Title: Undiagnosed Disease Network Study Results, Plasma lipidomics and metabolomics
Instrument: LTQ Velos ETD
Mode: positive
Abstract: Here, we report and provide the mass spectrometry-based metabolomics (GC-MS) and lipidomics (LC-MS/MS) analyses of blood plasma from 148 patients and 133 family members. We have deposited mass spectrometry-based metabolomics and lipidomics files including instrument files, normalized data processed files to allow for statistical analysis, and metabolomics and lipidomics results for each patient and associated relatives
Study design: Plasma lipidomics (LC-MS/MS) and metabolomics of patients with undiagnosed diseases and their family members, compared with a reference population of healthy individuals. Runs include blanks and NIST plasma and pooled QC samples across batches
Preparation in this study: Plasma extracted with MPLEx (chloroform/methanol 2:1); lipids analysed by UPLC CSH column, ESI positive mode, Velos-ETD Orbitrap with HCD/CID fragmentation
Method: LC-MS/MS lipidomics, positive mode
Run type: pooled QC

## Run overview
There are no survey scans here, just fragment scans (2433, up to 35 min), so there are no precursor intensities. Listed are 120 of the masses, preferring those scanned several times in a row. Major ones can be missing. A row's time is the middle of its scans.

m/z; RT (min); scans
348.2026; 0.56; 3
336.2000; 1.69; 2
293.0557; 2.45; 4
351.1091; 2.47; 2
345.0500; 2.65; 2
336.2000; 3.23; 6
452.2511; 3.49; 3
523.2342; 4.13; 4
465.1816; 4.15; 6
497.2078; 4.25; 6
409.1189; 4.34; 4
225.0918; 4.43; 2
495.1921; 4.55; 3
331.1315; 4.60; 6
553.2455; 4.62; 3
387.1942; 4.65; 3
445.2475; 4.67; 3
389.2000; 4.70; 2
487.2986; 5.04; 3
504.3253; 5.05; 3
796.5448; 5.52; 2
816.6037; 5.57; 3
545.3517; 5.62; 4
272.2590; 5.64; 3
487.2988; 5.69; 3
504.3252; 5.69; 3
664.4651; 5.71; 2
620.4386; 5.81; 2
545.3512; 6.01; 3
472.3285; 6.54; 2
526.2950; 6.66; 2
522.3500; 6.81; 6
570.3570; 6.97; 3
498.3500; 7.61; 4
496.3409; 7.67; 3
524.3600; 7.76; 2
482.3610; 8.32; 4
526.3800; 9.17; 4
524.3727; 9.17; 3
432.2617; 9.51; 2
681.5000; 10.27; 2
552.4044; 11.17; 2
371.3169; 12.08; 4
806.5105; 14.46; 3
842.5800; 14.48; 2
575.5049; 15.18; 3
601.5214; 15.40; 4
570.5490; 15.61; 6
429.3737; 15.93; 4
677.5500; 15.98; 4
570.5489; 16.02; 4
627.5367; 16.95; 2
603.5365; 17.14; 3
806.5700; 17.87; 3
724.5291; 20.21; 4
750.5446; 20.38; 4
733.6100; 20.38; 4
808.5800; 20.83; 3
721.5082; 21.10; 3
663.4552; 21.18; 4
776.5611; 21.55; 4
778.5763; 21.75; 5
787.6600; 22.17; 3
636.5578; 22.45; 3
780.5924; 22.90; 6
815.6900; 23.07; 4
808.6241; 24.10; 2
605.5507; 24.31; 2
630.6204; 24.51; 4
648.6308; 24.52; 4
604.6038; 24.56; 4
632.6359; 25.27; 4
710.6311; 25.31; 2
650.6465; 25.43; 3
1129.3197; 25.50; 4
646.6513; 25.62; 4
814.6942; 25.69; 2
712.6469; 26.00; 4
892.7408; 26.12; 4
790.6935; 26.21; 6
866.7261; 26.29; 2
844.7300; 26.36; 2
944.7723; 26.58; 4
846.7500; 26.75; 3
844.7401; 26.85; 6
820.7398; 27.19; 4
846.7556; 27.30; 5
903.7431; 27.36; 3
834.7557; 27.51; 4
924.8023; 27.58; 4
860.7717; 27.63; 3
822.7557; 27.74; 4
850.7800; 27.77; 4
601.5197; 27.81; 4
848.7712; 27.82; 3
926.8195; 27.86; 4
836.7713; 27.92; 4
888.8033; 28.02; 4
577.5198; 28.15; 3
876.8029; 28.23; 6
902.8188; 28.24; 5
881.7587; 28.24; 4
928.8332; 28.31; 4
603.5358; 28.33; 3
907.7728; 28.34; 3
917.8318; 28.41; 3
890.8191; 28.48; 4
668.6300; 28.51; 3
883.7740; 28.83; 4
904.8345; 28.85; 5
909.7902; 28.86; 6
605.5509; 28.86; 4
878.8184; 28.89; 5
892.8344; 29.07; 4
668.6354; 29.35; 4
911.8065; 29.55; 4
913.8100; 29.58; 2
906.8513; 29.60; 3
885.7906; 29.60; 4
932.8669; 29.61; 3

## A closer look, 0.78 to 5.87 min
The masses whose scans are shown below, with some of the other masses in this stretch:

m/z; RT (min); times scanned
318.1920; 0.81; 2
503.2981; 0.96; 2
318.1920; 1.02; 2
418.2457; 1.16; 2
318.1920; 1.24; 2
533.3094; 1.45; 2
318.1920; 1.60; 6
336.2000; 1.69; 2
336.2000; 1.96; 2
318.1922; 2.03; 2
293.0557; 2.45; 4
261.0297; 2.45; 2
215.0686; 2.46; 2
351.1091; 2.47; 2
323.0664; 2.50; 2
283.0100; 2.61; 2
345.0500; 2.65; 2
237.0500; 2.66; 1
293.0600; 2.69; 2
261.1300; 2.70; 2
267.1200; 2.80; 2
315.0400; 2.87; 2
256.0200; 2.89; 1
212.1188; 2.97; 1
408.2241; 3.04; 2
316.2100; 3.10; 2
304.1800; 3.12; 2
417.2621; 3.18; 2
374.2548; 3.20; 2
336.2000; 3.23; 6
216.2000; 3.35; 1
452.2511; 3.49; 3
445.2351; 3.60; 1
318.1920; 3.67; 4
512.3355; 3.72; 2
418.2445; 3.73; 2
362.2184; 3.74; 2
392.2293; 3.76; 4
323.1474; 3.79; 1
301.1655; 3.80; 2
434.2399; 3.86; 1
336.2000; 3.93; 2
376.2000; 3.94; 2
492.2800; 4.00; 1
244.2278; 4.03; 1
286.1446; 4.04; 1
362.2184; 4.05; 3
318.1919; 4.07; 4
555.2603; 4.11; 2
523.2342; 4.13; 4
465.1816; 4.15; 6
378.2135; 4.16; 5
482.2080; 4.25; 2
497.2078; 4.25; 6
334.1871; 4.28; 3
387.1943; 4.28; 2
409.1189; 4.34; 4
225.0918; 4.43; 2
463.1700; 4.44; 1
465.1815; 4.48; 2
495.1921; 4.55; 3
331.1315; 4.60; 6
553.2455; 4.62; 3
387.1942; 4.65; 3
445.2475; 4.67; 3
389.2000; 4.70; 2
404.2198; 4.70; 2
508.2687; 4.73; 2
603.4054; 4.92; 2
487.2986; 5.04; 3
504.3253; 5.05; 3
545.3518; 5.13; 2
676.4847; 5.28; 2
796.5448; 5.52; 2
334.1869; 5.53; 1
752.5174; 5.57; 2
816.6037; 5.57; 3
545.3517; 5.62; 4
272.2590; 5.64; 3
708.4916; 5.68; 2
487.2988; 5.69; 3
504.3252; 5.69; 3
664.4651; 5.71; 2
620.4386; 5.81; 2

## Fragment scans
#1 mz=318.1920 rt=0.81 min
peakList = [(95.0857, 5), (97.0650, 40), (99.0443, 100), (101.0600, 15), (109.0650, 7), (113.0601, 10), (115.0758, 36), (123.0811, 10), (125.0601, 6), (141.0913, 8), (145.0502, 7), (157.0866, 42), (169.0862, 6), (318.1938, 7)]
Ion formula C15H28NO6+; adduct and structure open. (p = 0.98).
Peaks:
  95.0857 = C7H11+
  97.0650 = C6H9O+
  99.0443 = C5H7O2+
  101.0600 = C5H9O2+
  109.0650 = C7H9O+
  113.0601 = C6H9O2+
  115.0758 = C6H11O2+
  123.0811 = C8H11O+
  125.0601 = C7H9O2+
  141.0913 = C8H13O2+
  145.0502 = C6H9O4+
  157.0866 = C8H13O3+
  169.0862 = C9H13O3+
  318.1938 = C15H28NO6+ (precursor)

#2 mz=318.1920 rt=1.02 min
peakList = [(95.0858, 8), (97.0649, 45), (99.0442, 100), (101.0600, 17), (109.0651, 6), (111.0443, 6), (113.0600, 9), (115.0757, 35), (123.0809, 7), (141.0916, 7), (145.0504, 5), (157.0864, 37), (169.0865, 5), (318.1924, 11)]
Ion formula C15H28NO6+; adduct and structure open. (p = 0.99).
Peaks:
  95.0858 = C7H11+
  97.0649 = C6H9O+
  99.0442 = C5H7O2+
  101.0600 = C5H9O2+
  109.0651 = C7H9O+
  111.0443 = C6H7O2+
  113.0600 = C6H9O2+
  115.0757 = C6H11O2+
  123.0809 = C8H11O+
  141.0916 = C8H13O2+
  145.0504 = C6H9O4+
  157.0864 = C8H13O3+
  169.0865 = C9H13O3+
  318.1924 = C15H28NO6+ (precursor)

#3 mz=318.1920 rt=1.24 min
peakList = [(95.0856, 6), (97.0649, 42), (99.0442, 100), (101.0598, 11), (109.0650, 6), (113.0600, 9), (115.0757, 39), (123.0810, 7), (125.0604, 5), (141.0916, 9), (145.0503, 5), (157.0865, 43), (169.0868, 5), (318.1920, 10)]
Ion formula C15H28NO6+; adduct and structure open. (p = 0.99).
Peaks:
  95.0856 = C7H11+
  97.0649 = C6H9O+
  99.0442 = C5H7O2+
  101.0598 = C5H9O2+
  109.0650 = C7H9O+
  113.0600 = C6H9O2+
  115.0757 = C6H11O2+
  123.0810 = C8H11O+
  125.0604 = C7H9O2+
  141.0916 = C8H13O2+
  145.0503 = C6H9O4+
  157.0865 = C8H13O3+
  169.0868 = C9H13O3+
  318.1920 = C15H28NO6+ (precursor)

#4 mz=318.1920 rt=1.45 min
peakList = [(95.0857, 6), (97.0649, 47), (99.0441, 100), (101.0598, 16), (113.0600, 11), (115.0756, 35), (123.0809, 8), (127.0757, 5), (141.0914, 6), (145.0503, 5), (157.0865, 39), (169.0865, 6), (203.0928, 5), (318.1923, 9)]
C15H28NO6+; most likely C15H24O6 as [M+NH4]+. No structure assigned. (p = 0.93).
Peaks:
  95.0857 = C7H11+
  97.0649 = C6H9O+
  99.0441 = C5H7O2+
  101.0598 = C5H9O2+
  113.0600 = C6H9O2+
  115.0756 = C6H11O2+
  123.0809 = C8H11O+
  127.0757 = C7H11O2+
  141.0914 = C8H13O2+
  145.0503 = C6H9O4+
  157.0865 = C8H13O3+
  169.0865 = C9H13O3+
  203.0928 = C9H15O5+
  318.1923 = C15H28NO6+ (precursor)

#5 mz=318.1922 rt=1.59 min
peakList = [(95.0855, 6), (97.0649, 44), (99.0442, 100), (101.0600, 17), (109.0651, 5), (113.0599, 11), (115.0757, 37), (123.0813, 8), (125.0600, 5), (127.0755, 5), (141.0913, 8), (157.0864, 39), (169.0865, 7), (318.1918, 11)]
C15H28NO6+; most likely C15H24O6 as [M+NH4]+. No structure assigned. (p = 0.93).
Peaks:
  95.0855 = C7H11+
  97.0649 = C6H9O+
  99.0442 = C5H7O2+
  101.0600 = C5H9O2+
  109.0651 = C7H9O+
  113.0599 = C6H9O2+
  115.0757 = C6H11O2+
  123.0813 = C8H11O+
  125.0600 = C7H9O2+
  127.0755 = C7H11O2+
  141.0913 = C8H13O2+
  157.0864 = C8H13O3+
  169.0865 = C9H13O3+
  318.1918 = C15H28NO6+ (precursor)

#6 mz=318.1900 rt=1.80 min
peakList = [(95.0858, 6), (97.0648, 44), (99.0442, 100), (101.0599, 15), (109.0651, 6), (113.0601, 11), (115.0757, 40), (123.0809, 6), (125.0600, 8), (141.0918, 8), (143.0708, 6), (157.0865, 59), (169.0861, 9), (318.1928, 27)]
C15H28NO6+; most likely C15H24O6 as [M+NH4]+. No structure assigned. (p = 0.93).
Peaks:
  95.0858 = C7H11+
  97.0648 = C6H9O+
  99.0442 = C5H7O2+
  101.0599 = C5H9O2+
  109.0651 = C7H9O+
  113.0601 = C6H9O2+
  115.0757 = C6H11O2+
  123.0809 = C8H11O+
  125.0600 = C7H9O2+
  141.0918 = C8H13O2+
  143.0708 = C7H11O3+
  157.0865 = C8H13O3+
  169.0861 = C9H13O3+
  318.1928 = C15H28NO6+ (precursor)

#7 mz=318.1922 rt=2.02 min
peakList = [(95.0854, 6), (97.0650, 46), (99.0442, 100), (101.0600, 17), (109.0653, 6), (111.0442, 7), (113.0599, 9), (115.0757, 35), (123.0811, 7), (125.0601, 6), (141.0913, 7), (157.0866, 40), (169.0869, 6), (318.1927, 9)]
Ion formula C15H28NO6+; adduct and structure open. (p = 0.98).
Peaks:
  95.0854 = C7H11+
  97.0650 = C6H9O+
  99.0442 = C5H7O2+
  101.0600 = C5H9O2+
  109.0653 = C7H9O+
  111.0442 = C6H7O2+
  113.0599 = C6H9O2+
  115.0757 = C6H11O2+
  123.0811 = C8H11O+
  125.0601 = C7H9O2+
  141.0913 = C8H13O2+
  157.0866 = C8H13O3+
  169.0869 = C9H13O3+
  318.1927 = C15H28NO6+ (precursor)

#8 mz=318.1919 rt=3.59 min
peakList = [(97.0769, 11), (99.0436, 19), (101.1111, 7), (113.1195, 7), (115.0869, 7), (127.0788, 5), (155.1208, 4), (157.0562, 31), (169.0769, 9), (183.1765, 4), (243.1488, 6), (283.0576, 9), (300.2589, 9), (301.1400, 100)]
Ion formula C15H28NO6+; adduct and structure open. A better scan would help confirm this. Much of the strong signal is not assigned to this ion.

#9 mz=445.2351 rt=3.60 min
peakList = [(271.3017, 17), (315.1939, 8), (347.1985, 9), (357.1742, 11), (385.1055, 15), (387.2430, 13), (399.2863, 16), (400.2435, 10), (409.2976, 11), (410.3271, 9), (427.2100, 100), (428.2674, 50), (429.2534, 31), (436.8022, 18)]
Tentative composition C24H33N2O6+. A better scan would help confirm this. Much of the strong signal is not assigned to this ion.

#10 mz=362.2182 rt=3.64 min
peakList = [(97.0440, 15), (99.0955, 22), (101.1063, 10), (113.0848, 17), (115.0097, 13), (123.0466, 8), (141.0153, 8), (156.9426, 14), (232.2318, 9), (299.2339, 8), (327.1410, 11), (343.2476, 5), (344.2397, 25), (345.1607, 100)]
Ion formula C17H32NO7+; adduct and structure open. A better scan would help confirm this. Much of the strong signal is not assigned to this ion.

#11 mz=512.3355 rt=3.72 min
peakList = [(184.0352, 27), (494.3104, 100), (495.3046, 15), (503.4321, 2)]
Ion formula C24H51NO8P+; adduct and structure open. A better scan would help confirm this. Much of the strong signal is not assigned to this ion.

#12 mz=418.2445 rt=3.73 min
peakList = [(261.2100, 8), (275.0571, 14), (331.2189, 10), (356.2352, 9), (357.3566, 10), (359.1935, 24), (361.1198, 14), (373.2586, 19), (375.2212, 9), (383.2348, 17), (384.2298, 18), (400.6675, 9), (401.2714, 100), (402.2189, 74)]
Tentative composition C20H36NO8+. A better scan would help confirm this. Much of the strong signal is not assigned to this ion.

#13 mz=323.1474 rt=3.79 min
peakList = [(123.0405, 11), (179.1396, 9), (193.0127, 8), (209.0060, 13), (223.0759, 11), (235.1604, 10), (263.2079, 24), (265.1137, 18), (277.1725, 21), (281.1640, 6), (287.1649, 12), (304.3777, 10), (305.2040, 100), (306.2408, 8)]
Tentative composition C15H24NaO6+. Another ion of the same compound would help confirm this. Much of the strong signal is not assigned to this ion.

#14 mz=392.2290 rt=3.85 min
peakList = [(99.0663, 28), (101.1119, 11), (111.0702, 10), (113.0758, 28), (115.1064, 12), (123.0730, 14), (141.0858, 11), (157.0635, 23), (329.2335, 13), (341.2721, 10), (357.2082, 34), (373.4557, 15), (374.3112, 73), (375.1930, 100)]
Tentative composition C18H34NO8+. A better scan would help confirm this. Much of the strong signal is not assigned to this ion.

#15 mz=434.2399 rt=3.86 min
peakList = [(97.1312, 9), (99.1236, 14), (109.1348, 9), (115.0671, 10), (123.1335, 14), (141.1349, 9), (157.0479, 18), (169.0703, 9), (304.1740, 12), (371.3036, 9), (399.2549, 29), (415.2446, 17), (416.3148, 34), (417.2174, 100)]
Tentative composition C20H36NO9+. A better scan would help confirm this.

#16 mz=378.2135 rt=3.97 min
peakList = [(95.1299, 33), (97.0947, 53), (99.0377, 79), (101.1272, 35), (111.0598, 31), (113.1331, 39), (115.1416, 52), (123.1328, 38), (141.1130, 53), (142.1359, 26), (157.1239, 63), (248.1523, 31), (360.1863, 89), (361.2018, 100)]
By mass alone: 113.1331 C8H17+.

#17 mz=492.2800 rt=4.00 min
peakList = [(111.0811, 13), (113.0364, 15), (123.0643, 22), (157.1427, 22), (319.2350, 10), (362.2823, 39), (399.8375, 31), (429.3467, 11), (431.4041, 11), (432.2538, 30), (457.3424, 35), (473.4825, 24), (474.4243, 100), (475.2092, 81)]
Tentative composition C23H42NO10+. A better scan would help confirm this. Much of the strong signal is not assigned to this ion.

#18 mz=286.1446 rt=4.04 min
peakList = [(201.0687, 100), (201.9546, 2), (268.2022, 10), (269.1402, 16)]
Tentative composition C17H20NO3+. A better scan would help confirm this.

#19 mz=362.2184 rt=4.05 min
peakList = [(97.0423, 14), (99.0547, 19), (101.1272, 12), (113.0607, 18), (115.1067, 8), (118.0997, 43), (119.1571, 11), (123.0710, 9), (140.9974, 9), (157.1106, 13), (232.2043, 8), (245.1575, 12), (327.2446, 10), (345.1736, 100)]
Ion formula C17H32NO7+; adduct and structure open. A better scan would help confirm this. Much of the strong signal is not assigned to this ion.

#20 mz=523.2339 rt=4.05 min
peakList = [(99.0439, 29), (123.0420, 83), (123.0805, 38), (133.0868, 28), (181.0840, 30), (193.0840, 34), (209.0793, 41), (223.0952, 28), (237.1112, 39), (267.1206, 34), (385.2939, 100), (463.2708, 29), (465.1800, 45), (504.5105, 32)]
Tentative composition C28H36NaO8+. A better scan would help confirm this. (p = 0.72).
Peaks:
  99.0439 = C5H7O2+
  123.0420 = C5H8NaO2+
  123.0805 = C8H11O+
  181.0840 = C8H14NaO3+
  193.0840 = C9H14NaO3+
  209.0793 = C9H14NaO4+
  223.0952 = C10H16NaO4+
  237.1112 = C11H18NaO4+
  267.1206 = C12H20NaO5+

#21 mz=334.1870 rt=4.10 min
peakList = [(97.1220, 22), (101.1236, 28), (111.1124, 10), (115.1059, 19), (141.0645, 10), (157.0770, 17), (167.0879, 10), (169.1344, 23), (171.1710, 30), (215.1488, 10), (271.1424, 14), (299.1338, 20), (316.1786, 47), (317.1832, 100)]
Ion formula C15H28NO7+; adduct and structure open. A better scan would help confirm this.

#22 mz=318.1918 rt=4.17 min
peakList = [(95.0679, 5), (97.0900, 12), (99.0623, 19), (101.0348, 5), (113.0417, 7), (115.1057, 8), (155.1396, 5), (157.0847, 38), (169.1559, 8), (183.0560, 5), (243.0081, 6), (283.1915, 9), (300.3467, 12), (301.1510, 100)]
Ion formula C15H28NO6+; adduct and structure open. A better scan would help confirm this.

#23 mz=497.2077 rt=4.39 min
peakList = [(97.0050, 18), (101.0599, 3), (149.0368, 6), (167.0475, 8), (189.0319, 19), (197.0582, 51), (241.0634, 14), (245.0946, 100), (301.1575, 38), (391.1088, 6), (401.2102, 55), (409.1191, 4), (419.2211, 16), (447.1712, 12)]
Tentative composition C21H39O9P2+. (p = 0.51).
Peaks:
  97.0050 = CH6O3P+
  149.0368 = C5H10O3P+
  167.0475 = C5H12O4P+
  189.0319 = C7H10O4P+
  197.0582 = C6H14O5P+
  241.0634 = C11H14O4P+
  245.0946 = C11H18O4P+
  301.1575 = C15H26O4P+
  401.2102 = C20H34O6P+ (loss of CH5O3P)
  447.1712 = C20H33O7P2+

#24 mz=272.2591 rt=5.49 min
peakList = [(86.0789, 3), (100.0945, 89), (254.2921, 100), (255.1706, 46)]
Tentative composition C16H34NO2+.

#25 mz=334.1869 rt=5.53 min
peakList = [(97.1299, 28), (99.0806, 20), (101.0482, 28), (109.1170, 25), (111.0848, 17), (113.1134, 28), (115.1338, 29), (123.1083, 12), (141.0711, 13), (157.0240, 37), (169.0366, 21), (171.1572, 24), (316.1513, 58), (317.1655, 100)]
Ion formula C15H28NO7+; adduct and structure open. A better scan would help confirm this. Much of the strong signal is not assigned to this ion.

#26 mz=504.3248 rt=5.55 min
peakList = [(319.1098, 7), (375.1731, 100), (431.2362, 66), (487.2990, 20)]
Tentative composition C29H47NO4P+. (p = 0.59).
Peaks:
  319.1098 = C17H20O4P+
  375.1731 = C21H28O4P+
  431.2362 = C25H36O4P+ (loss of C4H11N)
  487.2990 = C29H44O4P+ (loss of NH3)
Candidates for C29H43O4P [M+NH4]+, with the chance of each:
  CC(C)(C)c1cc2c(c(C(C)(C)C)c1)OP(=O)(O)Oc1c(cc(C(C)(C)C)cc1C(C)(C)C)C2, p=47%
  not listed, p=53%

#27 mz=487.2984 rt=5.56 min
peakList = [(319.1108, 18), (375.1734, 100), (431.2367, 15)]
Tentatively CC(C)(C)c1cc2c(c(C(C)(C)C)c1)OP(=O)(O)Oc1c(cc(C(C)(C)C)cc1C(C)(C)C)C2 (C29H43O4P, [M+H]+). (p = 0.53). Likely class: Organic phosphoric acids and derivatives.
Peaks:
  319.1108 = C17H20O4P+
  375.1734 = C21H28O4P+
  431.2367 = C25H36O4P+ (loss of C4H8)
Candidates for C29H43O4P [M+H]+, with the chance of each:
  CC(C)(C)c1cc2c(c(C(C)(C)C)c1)OP(=O)(O)Oc1c(cc(C(C)(C)C)cc1C(C)(C)C)C2, p=53%
  CC(C)(C)c1ccc2c(C(C)(C)C)c1Cc1c(C(C)(C)C)ccc(c1C(C)(C)C)OP(=O)(O)O2, p=4%
  COP1(=O)Oc2c(cc(C(C)(C)C)cc2C(C)(C)C)-c2cc(C(C)(C)C)cc(C(C)(C)C)c2O1, p=4%
  CC(C)(C)c1cc2c(c(C(C)(C)C)c1)Cc1c(cc(C(C)(C)C)cc1C(C)(C)C)OP(=O)(O)O2, p=4%
  not listed, p=35%

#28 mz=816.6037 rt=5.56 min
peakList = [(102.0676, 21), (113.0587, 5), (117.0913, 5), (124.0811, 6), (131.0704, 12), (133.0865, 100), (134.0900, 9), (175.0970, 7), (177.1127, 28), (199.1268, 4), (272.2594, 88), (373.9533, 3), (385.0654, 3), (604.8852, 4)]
By mass alone: 133.0865 C6H13O3+, 117.0913 C6H13O2+. Commonly read as 133.0865 (polyethylene glycol unit), though other structures fit.

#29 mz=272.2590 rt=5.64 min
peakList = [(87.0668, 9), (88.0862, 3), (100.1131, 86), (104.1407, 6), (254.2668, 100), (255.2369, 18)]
Ion formula C16H34NO2+; adduct and structure open.

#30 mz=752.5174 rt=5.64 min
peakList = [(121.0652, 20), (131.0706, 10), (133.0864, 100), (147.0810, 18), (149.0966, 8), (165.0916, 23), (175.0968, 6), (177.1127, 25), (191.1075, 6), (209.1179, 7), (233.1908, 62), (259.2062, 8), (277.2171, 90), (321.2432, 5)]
[M+NH4]+ of C38H70O13; a weak lead is CC(C)(C)CC(C)(C)c1ccc(OCCOCCOCCOCCOCCOCCOCCOCCOCCOCCOCCOCCO)cc1 or something close to it. (p = 0.51).
Peaks:
  121.0652 = C8H9O+
  131.0706 = C6H11O3+
  133.0864 = C6H13O3+
  147.0810 = C10H11O+
  149.0966 = C10H13O+
  165.0916 = C10H13O2+
  175.0968 = C8H15O4+
  177.1127 = C8H17O4+
  191.1075 = C12H15O2+
  209.1179 = C12H17O3+
  233.1908 = C16H25O+
  259.2062 = C18H27O+
  277.2171 = C18H29O2+
  321.2432 = C20H33O3+
Candidates for C38H70O13 [M+NH4]+, with the chance of each:
  CC(C)(C)CC(C)(C)c1ccc(OCCOCCOCCOCCOCCOCCOCCOCCOCCOCCOCCOCCO)cc1, p=42%
  CCCCCCCCc1ccc(OCCOCCOCCOCCOCCOCCOCCOCCOCCOCCOCCOCCO)cc1, p=17%
  not listed, p=41%

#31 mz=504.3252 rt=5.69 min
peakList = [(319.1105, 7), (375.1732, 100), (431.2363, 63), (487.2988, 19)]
Elutes with scan 27, and the two masses fit one molecule, C29H43O4P, as [M+H]+ there and [M+NH4]+ here. So this ion is probably C29H47NO4P+.
Peaks:
  319.1105 = C17H20O4P+
  375.1732 = C21H28O4P+
  431.2363 = C25H36O4P+ (loss of C4H11N)
  487.2988 = C29H44O4P+ (loss of NH3)
Candidates for C29H43O4P [M+NH4]+, with the chance of each:
  CC(C)(C)c1cc2c(c(C(C)(C)C)c1)OP(=O)(O)Oc1c(cc(C(C)(C)C)cc1C(C)(C)C)C2, p=47%
  not listed, p=53%

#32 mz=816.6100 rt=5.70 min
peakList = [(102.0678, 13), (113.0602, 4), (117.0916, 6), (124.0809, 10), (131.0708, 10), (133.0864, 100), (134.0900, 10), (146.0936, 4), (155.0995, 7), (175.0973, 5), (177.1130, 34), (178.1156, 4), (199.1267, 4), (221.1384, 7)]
By mass alone: 133.0864 C6H13O3+, 131.0708 C6H11O3+, 117.0916 C6H13O2+. Commonly read as 133.0864 (polyethylene glycol unit), though other structures fit.

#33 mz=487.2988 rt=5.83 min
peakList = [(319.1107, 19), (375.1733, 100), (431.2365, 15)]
Tentatively CC(C)(C)c1cc2c(c(C(C)(C)C)c1)OP(=O)(O)Oc1c(cc(C(C)(C)C)cc1C(C)(C)C)C2 (C29H43O4P, [M+H]+). (p = 0.54). Likely class: Organic phosphoric acids and derivatives.
Peaks:
  319.1107 = C17H20O4P+
  375.1733 = C21H28O4P+
  431.2365 = C25H36O4P+ (loss of C4H8)
Candidates for C29H43O4P [M+H]+, with the chance of each:
  CC(C)(C)c1cc2c(c(C(C)(C)C)c1)OP(=O)(O)Oc1c(cc(C(C)(C)C)cc1C(C)(C)C)C2, p=54%
  CC(C)(C)c1ccc2c(C(C)(C)C)c1Cc1c(C(C)(C)C)ccc(c1C(C)(C)C)OP(=O)(O)O2, p=4%
  COP1(=O)Oc2c(cc(C(C)(C)C)cc2C(C)(C)C)-c2cc(C(C)(C)C)cc(C(C)(C)C)c2O1, p=4%
  CC(C)(C)c1cc2c(c(C(C)(C)C)c1)Cc1c(cc(C(C)(C)C)cc1C(C)(C)C)OP(=O)(O)O2, p=4%
  not listed, p=34%

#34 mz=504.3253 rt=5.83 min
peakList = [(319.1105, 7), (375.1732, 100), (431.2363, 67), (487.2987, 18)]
This mass peaks at the same time as that of scan 27, and the two masses fit one molecule, C29H43O4P, as [M+H]+ there and [M+NH4]+ here. The ion is then C29H47NO4P+.
Peaks:
  319.1105 = C17H20O4P+
  375.1732 = C21H28O4P+
  431.2363 = C25H36O4P+ (loss of C4H11N)
  487.2987 = C29H44O4P+ (loss of NH3)
Candidates for C29H43O4P [M+NH4]+, with the chance of each:
  CC(C)(C)c1cc2c(c(C(C)(C)C)c1)OP(=O)(O)Oc1c(cc(C(C)(C)C)cc1C(C)(C)C)C2, p=47%
  not listed, p=53%

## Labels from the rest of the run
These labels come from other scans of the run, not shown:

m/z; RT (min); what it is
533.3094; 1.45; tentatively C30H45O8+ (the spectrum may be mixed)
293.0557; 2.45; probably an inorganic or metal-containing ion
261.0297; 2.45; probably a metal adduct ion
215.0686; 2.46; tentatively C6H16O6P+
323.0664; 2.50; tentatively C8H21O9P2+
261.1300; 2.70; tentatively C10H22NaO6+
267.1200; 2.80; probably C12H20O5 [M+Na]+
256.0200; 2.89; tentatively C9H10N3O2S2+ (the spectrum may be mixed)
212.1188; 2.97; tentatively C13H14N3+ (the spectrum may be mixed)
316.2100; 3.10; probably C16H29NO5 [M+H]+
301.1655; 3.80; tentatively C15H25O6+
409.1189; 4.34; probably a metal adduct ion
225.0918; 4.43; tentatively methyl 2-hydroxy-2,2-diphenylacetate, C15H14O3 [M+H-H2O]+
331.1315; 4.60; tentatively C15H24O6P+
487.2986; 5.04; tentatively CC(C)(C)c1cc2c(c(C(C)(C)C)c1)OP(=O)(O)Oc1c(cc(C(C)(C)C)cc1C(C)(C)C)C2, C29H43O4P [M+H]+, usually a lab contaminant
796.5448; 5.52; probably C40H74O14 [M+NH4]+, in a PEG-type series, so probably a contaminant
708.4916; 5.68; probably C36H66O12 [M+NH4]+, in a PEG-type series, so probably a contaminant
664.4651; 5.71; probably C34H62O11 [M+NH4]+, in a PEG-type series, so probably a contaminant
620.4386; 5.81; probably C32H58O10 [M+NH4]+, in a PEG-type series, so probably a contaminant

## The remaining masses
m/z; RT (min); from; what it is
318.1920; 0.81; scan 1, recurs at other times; C15H28NO6+ (perhaps background, or a peak's tail)
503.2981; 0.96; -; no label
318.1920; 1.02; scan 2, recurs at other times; C15H28NO6+ (perhaps background, or a peak's tail)
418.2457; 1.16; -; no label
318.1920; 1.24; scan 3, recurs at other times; C15H28NO6+ (perhaps background, or a peak's tail)
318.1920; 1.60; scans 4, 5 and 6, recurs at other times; probably C15H24O6 [M+NH4]+ (perhaps background, or a peak's tail)
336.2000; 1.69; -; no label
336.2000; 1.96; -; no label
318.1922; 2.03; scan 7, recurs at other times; C15H28NO6+ (perhaps background, or a peak's tail)
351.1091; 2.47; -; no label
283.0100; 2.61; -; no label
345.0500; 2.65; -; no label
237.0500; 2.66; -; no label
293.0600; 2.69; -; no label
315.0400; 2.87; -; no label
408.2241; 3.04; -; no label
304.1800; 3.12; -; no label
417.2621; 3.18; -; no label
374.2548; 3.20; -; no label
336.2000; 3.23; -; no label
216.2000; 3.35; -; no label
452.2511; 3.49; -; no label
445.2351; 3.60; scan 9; tentatively C24H33N2O6+ (the spectrum may be mixed)
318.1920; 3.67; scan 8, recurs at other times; probably C15H28NO6+ (the spectrum may be mixed) (perhaps background, or a peak's tail)
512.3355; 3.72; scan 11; probably C24H51NO8P+ (the spectrum may be mixed)
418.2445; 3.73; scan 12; tentatively C20H36NO8+ (the spectrum may be mixed)
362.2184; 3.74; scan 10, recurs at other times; probably C17H32NO7+ (the spectrum may be mixed) (perhaps background, or a peak's tail)
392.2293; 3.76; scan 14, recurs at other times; tentatively C18H34NO8+ (the spectrum may be mixed) (perhaps background, or a peak's tail)
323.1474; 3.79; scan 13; tentatively C15H24NaO6+ (the spectrum may be mixed)
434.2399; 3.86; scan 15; tentatively C20H36NO9+
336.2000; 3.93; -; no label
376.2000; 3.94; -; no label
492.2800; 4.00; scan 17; tentatively C23H42NO10+ (the spectrum may be mixed)
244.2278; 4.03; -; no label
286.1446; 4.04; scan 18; tentatively C17H20NO3+
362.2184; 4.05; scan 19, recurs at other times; probably C17H32NO7+ (the spectrum may be mixed) (perhaps background, or a peak's tail)
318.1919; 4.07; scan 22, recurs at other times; probably C15H28NO6+ (perhaps background, or a peak's tail)
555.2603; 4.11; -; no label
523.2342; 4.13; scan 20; tentatively C28H36NaO8+
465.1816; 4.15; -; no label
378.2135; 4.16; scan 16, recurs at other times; no label (perhaps background, or a peak's tail)
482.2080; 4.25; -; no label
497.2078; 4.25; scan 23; tentatively C21H39O9P2+
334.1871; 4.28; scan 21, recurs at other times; probably C15H28NO7+ (perhaps background, or a peak's tail)
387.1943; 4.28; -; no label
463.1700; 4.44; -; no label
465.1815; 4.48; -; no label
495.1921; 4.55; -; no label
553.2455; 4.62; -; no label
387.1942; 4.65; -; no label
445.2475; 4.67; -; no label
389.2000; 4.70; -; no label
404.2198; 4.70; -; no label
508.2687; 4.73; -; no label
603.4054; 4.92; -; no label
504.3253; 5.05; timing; probably [M+NH4]+ of the molecule that gives 487.2986 (C29H43O4P), usually a lab contaminant
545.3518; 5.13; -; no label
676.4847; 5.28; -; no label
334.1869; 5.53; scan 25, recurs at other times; probably C15H28NO7+ (the spectrum may be mixed) (perhaps background, or a peak's tail)
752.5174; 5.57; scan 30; tentatively CC(C)(C)CC(C)(C)c1ccc(OCCOCCOCCOCCOCCOCCOCCOCCOCCOCCOCCOCCO)cc1 or an isomer, C38H70O13 [M+NH4]+, usually a lab contaminant
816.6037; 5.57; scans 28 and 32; no label
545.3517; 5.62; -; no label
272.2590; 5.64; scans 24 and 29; tentatively C16H34NO2+
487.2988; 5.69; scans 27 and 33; tentatively CC(C)(C)c1cc2c(c(C(C)(C)C)c1)OP(=O)(O)Oc1c(cc(C(C)(C)C)cc1C(C)(C)C)C2, C29H43O4P [M+H]+, usually a lab contaminant
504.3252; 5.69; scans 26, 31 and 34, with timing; probably [M+NH4]+ of the molecule that gives 487.2988 (C29H43O4P), usually a lab contaminant

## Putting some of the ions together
- At 5.04 min, 2 masses probably come from one molecule, tentatively CC(C)(C)c1cc2c(c(C(C)(C)C)c1)OP(=O)(O)Oc1c(cc(C(C)(C)C)cc1C(C)(C)C)C2 (C29H43O4P), usually a lab contaminant: 487.2986 [M+H]+ and 504.3253 [M+NH4]+.
- At 5.69 min, 2 masses probably come from one molecule, tentatively CC(C)(C)c1cc2c(c(C(C)(C)C)c1)OP(=O)(O)Oc1c(cc(C(C)(C)C)cc1C(C)(C)C)C2 (C29H43O4P), usually a lab contaminant: 487.2988 [M+H]+ and 504.3252 [M+NH4]+.